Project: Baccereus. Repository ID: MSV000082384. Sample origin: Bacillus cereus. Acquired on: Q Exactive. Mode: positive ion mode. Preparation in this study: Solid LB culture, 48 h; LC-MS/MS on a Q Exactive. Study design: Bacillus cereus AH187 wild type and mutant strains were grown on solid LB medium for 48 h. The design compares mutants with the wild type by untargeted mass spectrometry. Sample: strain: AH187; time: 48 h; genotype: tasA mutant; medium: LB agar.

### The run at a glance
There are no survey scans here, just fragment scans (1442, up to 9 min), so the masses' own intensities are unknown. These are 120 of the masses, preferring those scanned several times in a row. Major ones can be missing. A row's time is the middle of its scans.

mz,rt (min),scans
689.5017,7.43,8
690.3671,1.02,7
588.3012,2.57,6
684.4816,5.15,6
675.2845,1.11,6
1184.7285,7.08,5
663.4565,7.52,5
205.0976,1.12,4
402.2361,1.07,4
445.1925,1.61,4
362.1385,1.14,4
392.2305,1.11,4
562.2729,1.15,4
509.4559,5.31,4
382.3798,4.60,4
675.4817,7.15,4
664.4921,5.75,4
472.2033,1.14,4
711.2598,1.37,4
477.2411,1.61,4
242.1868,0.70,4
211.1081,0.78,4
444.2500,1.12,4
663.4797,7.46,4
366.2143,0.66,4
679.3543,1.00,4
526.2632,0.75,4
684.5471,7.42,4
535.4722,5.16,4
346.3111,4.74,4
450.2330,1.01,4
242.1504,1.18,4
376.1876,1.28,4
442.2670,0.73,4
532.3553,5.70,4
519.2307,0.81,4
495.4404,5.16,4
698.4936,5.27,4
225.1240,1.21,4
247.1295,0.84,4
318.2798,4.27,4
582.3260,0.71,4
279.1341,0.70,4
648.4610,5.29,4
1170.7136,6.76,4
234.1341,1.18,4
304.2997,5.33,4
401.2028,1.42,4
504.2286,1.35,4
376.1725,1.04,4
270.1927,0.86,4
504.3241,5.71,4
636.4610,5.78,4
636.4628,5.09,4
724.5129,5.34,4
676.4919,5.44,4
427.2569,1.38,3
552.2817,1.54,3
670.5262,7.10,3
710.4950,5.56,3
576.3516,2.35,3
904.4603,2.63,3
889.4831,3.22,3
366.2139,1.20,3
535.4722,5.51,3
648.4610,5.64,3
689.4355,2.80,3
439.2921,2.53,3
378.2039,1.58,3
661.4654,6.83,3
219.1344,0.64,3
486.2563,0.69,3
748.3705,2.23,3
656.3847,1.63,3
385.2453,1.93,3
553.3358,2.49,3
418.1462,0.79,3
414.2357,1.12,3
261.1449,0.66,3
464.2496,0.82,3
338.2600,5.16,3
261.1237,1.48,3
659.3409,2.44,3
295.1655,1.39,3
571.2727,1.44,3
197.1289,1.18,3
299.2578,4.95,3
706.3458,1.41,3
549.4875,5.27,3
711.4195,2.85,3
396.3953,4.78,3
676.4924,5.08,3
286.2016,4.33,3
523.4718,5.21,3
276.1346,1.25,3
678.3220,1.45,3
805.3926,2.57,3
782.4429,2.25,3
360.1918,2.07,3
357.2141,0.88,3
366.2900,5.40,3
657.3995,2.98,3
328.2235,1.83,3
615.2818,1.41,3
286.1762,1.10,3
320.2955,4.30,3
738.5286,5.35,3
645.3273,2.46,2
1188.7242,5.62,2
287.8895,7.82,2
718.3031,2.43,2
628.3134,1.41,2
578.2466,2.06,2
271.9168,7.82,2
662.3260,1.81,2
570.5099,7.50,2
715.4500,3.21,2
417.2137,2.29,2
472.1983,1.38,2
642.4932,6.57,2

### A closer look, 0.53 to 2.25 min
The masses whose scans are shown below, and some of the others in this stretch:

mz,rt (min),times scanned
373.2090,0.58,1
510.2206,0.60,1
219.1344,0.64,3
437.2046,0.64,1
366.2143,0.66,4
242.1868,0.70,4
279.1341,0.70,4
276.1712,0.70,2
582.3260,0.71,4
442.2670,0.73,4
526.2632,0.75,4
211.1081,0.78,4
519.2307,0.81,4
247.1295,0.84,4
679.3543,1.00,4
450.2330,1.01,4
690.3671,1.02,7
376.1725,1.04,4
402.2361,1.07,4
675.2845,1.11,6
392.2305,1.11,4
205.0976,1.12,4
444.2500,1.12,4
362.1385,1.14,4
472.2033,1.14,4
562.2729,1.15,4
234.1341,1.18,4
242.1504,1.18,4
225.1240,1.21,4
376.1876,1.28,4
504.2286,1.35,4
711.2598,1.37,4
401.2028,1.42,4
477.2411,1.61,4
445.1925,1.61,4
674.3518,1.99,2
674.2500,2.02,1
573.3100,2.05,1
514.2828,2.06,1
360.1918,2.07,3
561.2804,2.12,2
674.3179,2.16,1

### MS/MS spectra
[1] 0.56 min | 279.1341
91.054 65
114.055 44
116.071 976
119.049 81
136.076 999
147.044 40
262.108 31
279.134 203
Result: [M+H]+ of tyrosyl-proline (C14H18N2O4); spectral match. NC(Cc1ccc(O)cc1)C(=O)N1CCCC1C(=O)O. Compound class: Carboxylic acids and derivatives.
Fragment ions:
- 279.134 C14H19N2O4+ (precursor)
- 262.108 C14H16NO4+ loss of NH3
- 147.044 C9H7O2+
- 136.076 C8H10NO+ tyrosine immonium
- 119.049 C8H7O+
- 116.071 C5H10NO2+ (*N1CCCC1C(=O)O)
- 114.055 C5H8NO2+ (*N1CCCC1C(=O)O)
- 91.054 C7H7+ benzyl/tropylium

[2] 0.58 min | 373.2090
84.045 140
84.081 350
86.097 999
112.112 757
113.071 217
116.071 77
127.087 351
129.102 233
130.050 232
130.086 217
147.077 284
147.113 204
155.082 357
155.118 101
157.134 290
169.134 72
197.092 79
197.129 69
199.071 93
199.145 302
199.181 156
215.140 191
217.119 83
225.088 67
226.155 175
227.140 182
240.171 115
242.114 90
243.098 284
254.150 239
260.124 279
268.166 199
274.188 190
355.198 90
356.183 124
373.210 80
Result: Likely formula C16H28N4O6 ([M+H]+, ion C16H29N4O6+). (p = 0.86).
Fragment ions:
- 373.210 C16H29N4O6+ (precursor)
- 356.183 C16H26N3O6+ loss of NH3
- 355.198 C16H27N4O5+ loss of H2O
- 268.166 C13H22N3O3+
- 260.124 C10H18N3O5+
- 254.150 C12H20N3O3+
- 243.098 C10H15N2O5+
- 242.114 C10H16N3O4+
- 240.171 C12H22N3O2+
- 227.140 C11H19N2O3+
- 226.155 C11H20N3O2+
- 225.088 C10H13N2O4+
- 217.119 C9H17N2O4+
- 215.140 C10H19N2O3+
- 199.181 C11H23N2O+
- 199.145 C10H19N2O2+
- 199.071 C8H11N2O4+
- 197.129 C10H17N2O2+
- 197.092 C9H13N2O3+
- 169.134 C9H17N2O+
- 157.134 C8H17N2O+
- 155.118 C8H15N2O+
- 155.082 C7H11N2O2+
- 147.113 C6H15N2O2+
- 147.077 C5H11N2O3+
- 130.086 C6H12NO2+
- 130.050 C5H8NO3+
- 129.102 C6H13N2O+
- 127.087 C6H11N2O+
- 116.071 C5H10NO2+
- 113.071 C5H9N2O+
- 112.112 C7H14N+
- 86.097 C5H12N+
- 84.081 C5H10N+
- 84.045 C4H6NO+

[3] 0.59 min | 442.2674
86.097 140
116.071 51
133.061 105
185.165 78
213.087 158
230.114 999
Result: Likely formula C20H35N5O6 ([M+H]+, ion C20H36N5O6+). (p = 0.97).
Chance of each structure for C20H35N5O6 [M+H]+:
- CCC(C)C(N)C(=O)NC(C(=O)N1CCCC1C(=O)NC(CC(N)=O)C(=O)O)C(C)C (in silico) (0.10)
- CC(C)CC(N)C(=O)NC(C(=O)N1CCCC1C(=O)NC(CC(N)=O)C(=O)O)C(C)C (in silico) (0.07)
- other (0.83)
Fragment ions:
- 230.114 C9H16N3O4+
- 213.087 C9H13N2O4+
- 185.165 C10H21N2O+
- 133.061 C4H9N2O3+
- 116.071 C5H10NO2+
- 86.097 C5H12N+

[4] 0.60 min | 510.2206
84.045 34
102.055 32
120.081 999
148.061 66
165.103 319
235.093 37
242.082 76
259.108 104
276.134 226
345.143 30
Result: Likely formula C22H31N5O9 ([M+H]+, ion C22H32N5O9+). (p = 0.99). Likely class: Polypeptides.
Chance of each structure for C22H31N5O9 [M+H]+:
- NC(=O)CCC(NC(=O)C(N)Cc1ccccc1)C(=O)NC(CO)C(=O)NC(CCC(=O)O)C(=O)O (in silico) (0.22)
- other (0.78)
Fragment ions:
- 276.134 C14H18N3O3+
- 259.108 C14H15N2O3+
- 242.082 C14H12NO3+
- 165.103 C9H13N2O+
- 148.061 C5H10NO4+
- 120.081 C8H10N+

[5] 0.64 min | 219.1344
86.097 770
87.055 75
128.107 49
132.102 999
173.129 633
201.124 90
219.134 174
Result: C9H18N2O4, seen as [M+H]+. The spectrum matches Serylleucine, CC(C)CC(NC(=O)C(N)CO)C(=O)O (MSI level 2). Isomers are not excluded. Belongs to Organic acids and derivatives / Carboxylic acids and derivatives.
Fragment ions:
- 219.134 C9H19N2O4+ (precursor)
- 201.124 C9H17N2O3+ loss of H2O
- 173.129 C8H17N2O2+ loss of CH2O2
- 132.102 C6H14NO2+ loss of C3H5NO2
- 87.055 C3H7N2O+
- 86.097 C5H12N+

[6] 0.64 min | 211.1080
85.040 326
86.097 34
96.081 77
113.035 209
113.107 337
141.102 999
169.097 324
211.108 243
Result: Composition C10H15N2O3+; not identified further. (p = 0.94).
Fragment ions:
- 211.108 C10H15N2O3+ (precursor)
- 169.097 C8H13N2O2+ loss of C2H2O
- 141.102 C7H13N2O+ loss of C3H2O2
- 113.107 C6H13N2+ loss of C4H2O3
- 113.035 C4H5N2O2+ loss of C6H10O
- 96.081 C6H10N+
- 85.040 C3H5N2O+

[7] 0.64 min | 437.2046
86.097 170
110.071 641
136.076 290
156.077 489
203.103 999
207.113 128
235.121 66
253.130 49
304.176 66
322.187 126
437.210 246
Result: Likely formula C20H28N4O7 ([M+H]+, ion C20H29N4O7+). (p = 0.94). Likely class: Polypeptides.
Chance of each structure for C20H28N4O7 [M+H]+:
- CC(NC(=O)C(N)Cc1ccc(O)cc1)C(=O)N1CCCC1C(=O)NC(CO)C(=O)O (in silico) (0.14)
- CC(N)C(=O)NC(Cc1ccc(O)cc1)C(=O)N1CCCC1C(=O)NC(CO)C(=O)O (in silico) (0.03)
- other (0.83)
Fragment ions:
- 304.176 C14H26NO6+
- 253.130 C11H17N4O3+
- 207.113 C11H15N2O2+
- 203.103 C8H15N2O4+
- 156.077 C6H10N3O2+
- 136.076 C8H10NO+
- 110.071 C5H8N3+
- 86.097 C5H12N+

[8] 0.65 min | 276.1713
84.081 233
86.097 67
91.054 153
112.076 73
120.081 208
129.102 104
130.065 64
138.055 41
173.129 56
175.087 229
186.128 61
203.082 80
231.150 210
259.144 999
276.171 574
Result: Composition C15H22N3O2+; not identified further. (p = 1.00). Likely class: Carboxylic acids and derivatives.
Chance of each structure for C15H21N3O2 [M+H]+:
- 3-(4-aminobutyl)-6-benzylpiperazine-2,5-dione, NCCCCC1NC(=O)C(Cc2ccccc2)NC1=O (0.41)
- other (0.59)
Fragment ions:
- 276.171 C15H22N3O2+ (precursor)
- 259.144 C15H19N2O2+ loss of NH3
- 231.150 C14H19N2O+ loss of CH3NO
- 203.082 C11H11N2O2+ loss of C4H11N
- 186.128 C13H16N+ loss of C2H6N2O2
- 175.087 C10H11N2O+
- 173.129 C8H17N2O2+
- 138.055 C7H8NO2+
- 130.065 C9H8N+
- 129.102 C6H13N2O+
- 120.081 C8H10N+
- 112.076 C6H10NO+
- 91.054 C7H7+
- 86.097 C5H12N+
- 84.081 C5H10N+

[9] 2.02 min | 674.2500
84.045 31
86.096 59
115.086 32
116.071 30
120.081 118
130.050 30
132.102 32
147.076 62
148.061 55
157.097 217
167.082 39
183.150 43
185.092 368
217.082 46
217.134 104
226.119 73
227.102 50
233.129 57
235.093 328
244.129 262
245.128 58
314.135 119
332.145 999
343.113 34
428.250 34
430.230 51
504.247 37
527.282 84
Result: Fragments with one fitting formula: 157.097 C7H13N2O2+, 148.061 C5H10NO4+, 147.076 C5H11N2O3+, 120.081 C8H10N+, 86.096 C5H12N+.

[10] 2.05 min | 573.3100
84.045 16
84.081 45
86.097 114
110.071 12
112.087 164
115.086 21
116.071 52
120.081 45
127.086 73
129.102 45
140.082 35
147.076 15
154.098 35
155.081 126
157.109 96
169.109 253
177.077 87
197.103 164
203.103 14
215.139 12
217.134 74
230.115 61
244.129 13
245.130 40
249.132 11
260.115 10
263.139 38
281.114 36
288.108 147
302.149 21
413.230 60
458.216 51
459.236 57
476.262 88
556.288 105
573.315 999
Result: Fragments with one fitting formula: 169.109 C7H13N4O+, 155.081 C7H11N2O2+, 154.098 C7H12N3O+, 147.076 C5H11N2O3+, 140.082 C6H10N3O+, 129.102 C6H13N2O+, 120.081 C8H10N+, 116.071 C5H10NO2+, 115.086 C5H11N2O+, 112.087 C5H10N3+, 86.097 C5H12N+, 84.081 C5H10N+, 84.045 C4H6NO+. Formula candidates: C21H45N6O12+, score 0.12.

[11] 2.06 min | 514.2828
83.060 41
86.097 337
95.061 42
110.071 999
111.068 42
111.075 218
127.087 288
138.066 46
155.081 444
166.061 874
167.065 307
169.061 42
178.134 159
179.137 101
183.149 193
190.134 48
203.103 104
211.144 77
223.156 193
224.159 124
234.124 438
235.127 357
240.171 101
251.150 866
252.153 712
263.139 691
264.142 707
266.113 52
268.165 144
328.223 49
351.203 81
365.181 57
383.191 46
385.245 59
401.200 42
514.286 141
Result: Fragments with one fitting formula: 155.081 C7H11N2O2+, 127.087 C6H11N2O+, 110.071 C5H8N3+, 86.097 C5H12N+.

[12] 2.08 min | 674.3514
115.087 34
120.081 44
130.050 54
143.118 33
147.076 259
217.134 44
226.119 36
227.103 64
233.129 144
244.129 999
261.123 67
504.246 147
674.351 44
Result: [M+H]+ of C32H47N7O9; a weak lead is CC(N)C(=O)NC(C(=O)N1CCCC1C(=O)NC(Cc1ccc(O)cc1)C(=O)N1CCCC1C(=O)NC(CCC(N)=O)C(=O)O)C(C)C or something close to it. (p = 0.51).
Fragment ions:
- 674.351 C32H48N7O9+ (precursor)
- 504.246 C24H34N5O7+
- 261.123 C14H17N2O3+
- 244.129 C10H18N3O4+
- 233.129 C13H17N2O2+
- 227.103 C10H15N2O4+
- 217.134 C13H17N2O+
- 147.076 C5H11N2O3+
- 130.050 C5H8NO3+
- 120.081 C8H10N+

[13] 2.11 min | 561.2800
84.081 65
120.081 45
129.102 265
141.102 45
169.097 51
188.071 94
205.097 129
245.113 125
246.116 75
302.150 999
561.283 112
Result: Fragments with one fitting formula: 169.097 C8H13N2O2+, 129.102 C6H13N2O+, 84.081 C5H10N+. Formula candidates: C24H42ClN6O7+, score 0.09.

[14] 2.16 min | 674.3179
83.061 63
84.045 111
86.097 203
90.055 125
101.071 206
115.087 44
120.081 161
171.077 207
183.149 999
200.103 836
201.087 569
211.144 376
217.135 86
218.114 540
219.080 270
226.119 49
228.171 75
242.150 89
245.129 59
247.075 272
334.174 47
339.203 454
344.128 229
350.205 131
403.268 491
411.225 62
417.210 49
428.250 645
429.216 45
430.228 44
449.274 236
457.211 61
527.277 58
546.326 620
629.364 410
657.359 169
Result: Tentative composition C28H48N7O10S+. (p = 0.56).
Fragment ions:
- 411.225 C19H31N4O6+
- 245.129 C14H17N2O2+
- 242.150 C11H20N3O3+
- 228.171 C11H22N3O2+
- 226.119 C10H16N3O3+
- 218.114 C8H16N3O4+
- 211.144 C11H19N2O2+
- 201.087 C8H13N2O4+
- 200.103 C8H14N3O3+
- 183.149 C10H19N2O+
- 171.077 C7H11N2O3+
- 120.081 C8H10N+
- 115.087 C5H11N2O+
- 101.071 C4H9N2O+
- 90.055 C3H8NO2+
- 86.097 C5H12N+
- 84.045 C4H6NO+
- 83.061 C4H7N2+

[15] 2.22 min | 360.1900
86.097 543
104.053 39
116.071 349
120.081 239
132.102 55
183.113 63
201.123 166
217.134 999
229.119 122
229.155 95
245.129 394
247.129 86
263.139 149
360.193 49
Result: Composition C14H26N5O6+; not identified further. Possibly formed in the source. (p = 0.94).
Fragment ions:
- 263.139 C12H17N5O2+•
- 247.129 C10H19N2O5+
- 229.155 C11H21N2O3+
- 229.119 C10H17N2O4+
- 217.134 C13H17N2O+
- 201.123 C9H17N2O3+
- 183.113 C9H15N2O2+
- 132.102 C6H14NO2+
- 120.081 C8H10N+
- 116.071 C5H10NO2+
- 86.097 C5H12N+

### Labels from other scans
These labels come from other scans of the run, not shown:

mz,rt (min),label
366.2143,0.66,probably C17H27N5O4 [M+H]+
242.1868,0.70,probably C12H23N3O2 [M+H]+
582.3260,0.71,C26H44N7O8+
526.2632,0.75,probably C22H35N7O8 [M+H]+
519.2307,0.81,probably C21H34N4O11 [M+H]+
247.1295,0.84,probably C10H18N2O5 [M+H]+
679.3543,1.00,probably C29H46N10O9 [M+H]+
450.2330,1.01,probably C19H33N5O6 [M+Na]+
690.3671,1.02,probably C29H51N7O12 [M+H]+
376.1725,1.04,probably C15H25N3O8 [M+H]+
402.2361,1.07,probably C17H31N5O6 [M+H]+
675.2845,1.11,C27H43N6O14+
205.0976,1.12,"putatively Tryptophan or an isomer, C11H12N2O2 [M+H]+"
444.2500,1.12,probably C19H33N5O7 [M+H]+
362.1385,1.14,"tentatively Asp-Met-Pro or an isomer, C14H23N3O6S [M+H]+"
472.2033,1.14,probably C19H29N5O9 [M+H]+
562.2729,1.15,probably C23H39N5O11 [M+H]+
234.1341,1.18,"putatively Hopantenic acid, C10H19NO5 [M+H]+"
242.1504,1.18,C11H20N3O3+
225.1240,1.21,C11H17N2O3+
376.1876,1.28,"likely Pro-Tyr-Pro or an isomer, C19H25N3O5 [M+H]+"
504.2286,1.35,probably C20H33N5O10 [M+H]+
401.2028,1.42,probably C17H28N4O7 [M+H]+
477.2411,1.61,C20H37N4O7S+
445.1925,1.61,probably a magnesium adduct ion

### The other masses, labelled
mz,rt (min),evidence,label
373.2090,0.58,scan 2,probably C16H28N4O6 [M+H]+
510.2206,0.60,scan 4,probably C22H31N5O9 [M+H]+
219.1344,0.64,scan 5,"putatively Serylleucine or an isomer, C9H18N2O4 [M+H]+"
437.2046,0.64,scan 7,probably C20H28N4O7 [M+H]+
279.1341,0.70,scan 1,"putatively tyrosyl-proline, C14H18N2O4 [M+H]+"
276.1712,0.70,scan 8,C15H22N3O2+
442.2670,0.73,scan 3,probably C20H35N5O6 [M+H]+
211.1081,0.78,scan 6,C10H15N2O3+
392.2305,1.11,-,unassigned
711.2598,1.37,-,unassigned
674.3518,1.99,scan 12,"tentatively CC(N)C(=O)NC(C(=O)N1CCCC1C(=O)NC(Cc1ccc(O)cc1)C(=O)N1CCCC1C(=O)NC(CCC(N)=O)C(=O)O)C(C)C or an isomer, C32H47N7O9 [M+H]+"
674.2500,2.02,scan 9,unassigned
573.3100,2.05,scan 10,unassigned
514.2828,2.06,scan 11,unassigned
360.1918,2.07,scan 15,probably C14H26N5O6+
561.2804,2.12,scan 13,unassigned
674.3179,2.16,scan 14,tentatively C28H48N7O10S+